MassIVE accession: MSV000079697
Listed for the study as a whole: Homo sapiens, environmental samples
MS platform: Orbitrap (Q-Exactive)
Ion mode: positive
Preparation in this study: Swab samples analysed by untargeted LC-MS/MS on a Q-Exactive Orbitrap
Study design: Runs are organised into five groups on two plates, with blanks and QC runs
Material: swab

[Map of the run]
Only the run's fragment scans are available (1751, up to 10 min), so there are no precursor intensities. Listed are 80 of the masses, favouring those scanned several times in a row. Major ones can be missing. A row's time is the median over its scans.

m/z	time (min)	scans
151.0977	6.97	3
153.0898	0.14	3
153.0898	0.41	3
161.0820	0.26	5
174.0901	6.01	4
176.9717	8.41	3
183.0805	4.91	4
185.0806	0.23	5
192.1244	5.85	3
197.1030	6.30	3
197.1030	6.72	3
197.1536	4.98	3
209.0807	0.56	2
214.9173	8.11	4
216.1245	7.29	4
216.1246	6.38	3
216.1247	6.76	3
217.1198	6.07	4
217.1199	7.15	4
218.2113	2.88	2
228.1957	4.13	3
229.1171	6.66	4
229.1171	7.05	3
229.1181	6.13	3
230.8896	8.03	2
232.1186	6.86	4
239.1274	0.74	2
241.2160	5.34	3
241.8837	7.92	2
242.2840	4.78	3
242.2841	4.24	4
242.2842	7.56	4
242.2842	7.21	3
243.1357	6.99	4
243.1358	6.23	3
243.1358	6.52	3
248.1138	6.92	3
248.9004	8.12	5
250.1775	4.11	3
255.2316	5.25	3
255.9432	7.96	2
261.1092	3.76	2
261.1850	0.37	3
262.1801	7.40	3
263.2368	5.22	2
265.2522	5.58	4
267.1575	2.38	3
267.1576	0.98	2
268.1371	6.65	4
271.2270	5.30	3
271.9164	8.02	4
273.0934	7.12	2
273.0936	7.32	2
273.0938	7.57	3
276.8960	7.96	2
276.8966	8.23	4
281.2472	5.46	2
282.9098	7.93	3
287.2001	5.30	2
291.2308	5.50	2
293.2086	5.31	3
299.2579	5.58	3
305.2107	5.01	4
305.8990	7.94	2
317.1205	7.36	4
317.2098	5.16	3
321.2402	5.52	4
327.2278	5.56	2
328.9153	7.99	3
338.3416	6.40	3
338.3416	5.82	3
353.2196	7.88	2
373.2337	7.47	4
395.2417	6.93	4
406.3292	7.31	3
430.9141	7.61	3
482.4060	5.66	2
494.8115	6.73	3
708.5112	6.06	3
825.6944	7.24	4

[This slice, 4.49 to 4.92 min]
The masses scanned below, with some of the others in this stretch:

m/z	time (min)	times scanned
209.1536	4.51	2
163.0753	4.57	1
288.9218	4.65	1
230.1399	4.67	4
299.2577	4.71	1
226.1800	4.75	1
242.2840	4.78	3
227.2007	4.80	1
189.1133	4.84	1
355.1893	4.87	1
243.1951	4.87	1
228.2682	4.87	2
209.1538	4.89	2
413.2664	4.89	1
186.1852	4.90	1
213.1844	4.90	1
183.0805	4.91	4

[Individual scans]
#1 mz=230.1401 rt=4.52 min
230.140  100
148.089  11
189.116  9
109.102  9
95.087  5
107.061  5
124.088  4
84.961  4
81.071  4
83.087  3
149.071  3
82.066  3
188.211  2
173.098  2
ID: The ion is C12H16N5+. This scan alone may not settle the call.

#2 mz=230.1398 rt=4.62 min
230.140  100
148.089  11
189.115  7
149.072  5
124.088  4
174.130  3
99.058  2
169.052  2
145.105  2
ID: The ion is C12H16N5+. This scan alone may not settle the call.

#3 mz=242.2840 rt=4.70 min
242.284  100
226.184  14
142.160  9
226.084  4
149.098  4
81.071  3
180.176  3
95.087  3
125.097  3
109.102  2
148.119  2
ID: The ion is C16H36N+. This scan alone may not settle the call.

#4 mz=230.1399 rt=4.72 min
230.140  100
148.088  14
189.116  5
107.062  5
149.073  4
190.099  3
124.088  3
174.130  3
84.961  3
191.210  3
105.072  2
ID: The ion is C12H16N5+. This scan alone may not settle the call.

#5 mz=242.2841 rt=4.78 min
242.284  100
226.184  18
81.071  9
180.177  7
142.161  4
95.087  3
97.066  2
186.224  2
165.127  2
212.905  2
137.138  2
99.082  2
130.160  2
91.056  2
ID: Best ion formula, uncertain: C16H36N+. This scan alone may not settle the call.

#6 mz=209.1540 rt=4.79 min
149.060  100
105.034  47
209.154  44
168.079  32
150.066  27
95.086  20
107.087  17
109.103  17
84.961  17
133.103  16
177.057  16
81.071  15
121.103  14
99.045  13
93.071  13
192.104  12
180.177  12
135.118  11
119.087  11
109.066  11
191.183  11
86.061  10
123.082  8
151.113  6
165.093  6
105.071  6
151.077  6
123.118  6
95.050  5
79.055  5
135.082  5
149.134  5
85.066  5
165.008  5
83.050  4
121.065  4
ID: Best ion formula, uncertain: C13H21O2+. This scan alone may not settle the call. Some main peaks are unassigned, so the spectrum may be mixed.

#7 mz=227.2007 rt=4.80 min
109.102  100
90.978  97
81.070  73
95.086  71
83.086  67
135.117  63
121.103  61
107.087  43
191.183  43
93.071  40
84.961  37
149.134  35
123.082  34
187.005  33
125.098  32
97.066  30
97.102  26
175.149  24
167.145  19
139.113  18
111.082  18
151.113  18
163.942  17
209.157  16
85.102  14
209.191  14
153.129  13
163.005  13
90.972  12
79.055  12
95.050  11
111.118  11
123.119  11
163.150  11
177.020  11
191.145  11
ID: Likely formula C14H26O2 ([M+H]+, ion C14H27O2+).

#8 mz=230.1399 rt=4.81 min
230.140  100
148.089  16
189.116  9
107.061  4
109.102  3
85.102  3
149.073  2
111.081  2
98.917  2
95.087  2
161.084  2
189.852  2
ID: The ion is C12H16N5+. This scan alone may not settle the call.

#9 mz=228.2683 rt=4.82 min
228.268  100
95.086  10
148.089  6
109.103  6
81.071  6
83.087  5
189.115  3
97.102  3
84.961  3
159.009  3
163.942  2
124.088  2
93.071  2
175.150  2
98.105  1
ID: Best ion formula, uncertain: C15H34N+. This scan alone may not settle the call.

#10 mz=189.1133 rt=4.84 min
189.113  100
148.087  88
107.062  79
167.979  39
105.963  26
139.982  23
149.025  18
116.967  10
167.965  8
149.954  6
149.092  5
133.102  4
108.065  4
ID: Best ion formula, uncertain: C10H13N4+. The call may need more than this one scan.

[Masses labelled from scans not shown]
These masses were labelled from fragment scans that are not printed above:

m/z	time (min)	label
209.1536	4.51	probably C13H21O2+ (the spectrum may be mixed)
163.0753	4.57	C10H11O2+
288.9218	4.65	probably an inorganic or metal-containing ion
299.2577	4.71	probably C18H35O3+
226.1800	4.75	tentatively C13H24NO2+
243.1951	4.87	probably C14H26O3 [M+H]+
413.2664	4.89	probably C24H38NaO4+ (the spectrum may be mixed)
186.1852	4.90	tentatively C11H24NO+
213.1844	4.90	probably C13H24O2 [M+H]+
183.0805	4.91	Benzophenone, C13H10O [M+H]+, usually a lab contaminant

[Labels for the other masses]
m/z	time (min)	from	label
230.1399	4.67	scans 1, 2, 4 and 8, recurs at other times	probably C12H16N5+ (perhaps background, or a peak's tail)
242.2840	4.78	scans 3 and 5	probably C16H36N+
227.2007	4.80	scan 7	probably C14H26O2 [M+H]+
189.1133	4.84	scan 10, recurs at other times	tentatively C10H13N4+ (perhaps background, or a peak's tail)
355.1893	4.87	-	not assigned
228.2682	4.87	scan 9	tentatively C15H34N+
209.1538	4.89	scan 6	tentatively C13H21O2+ (the spectrum may be mixed)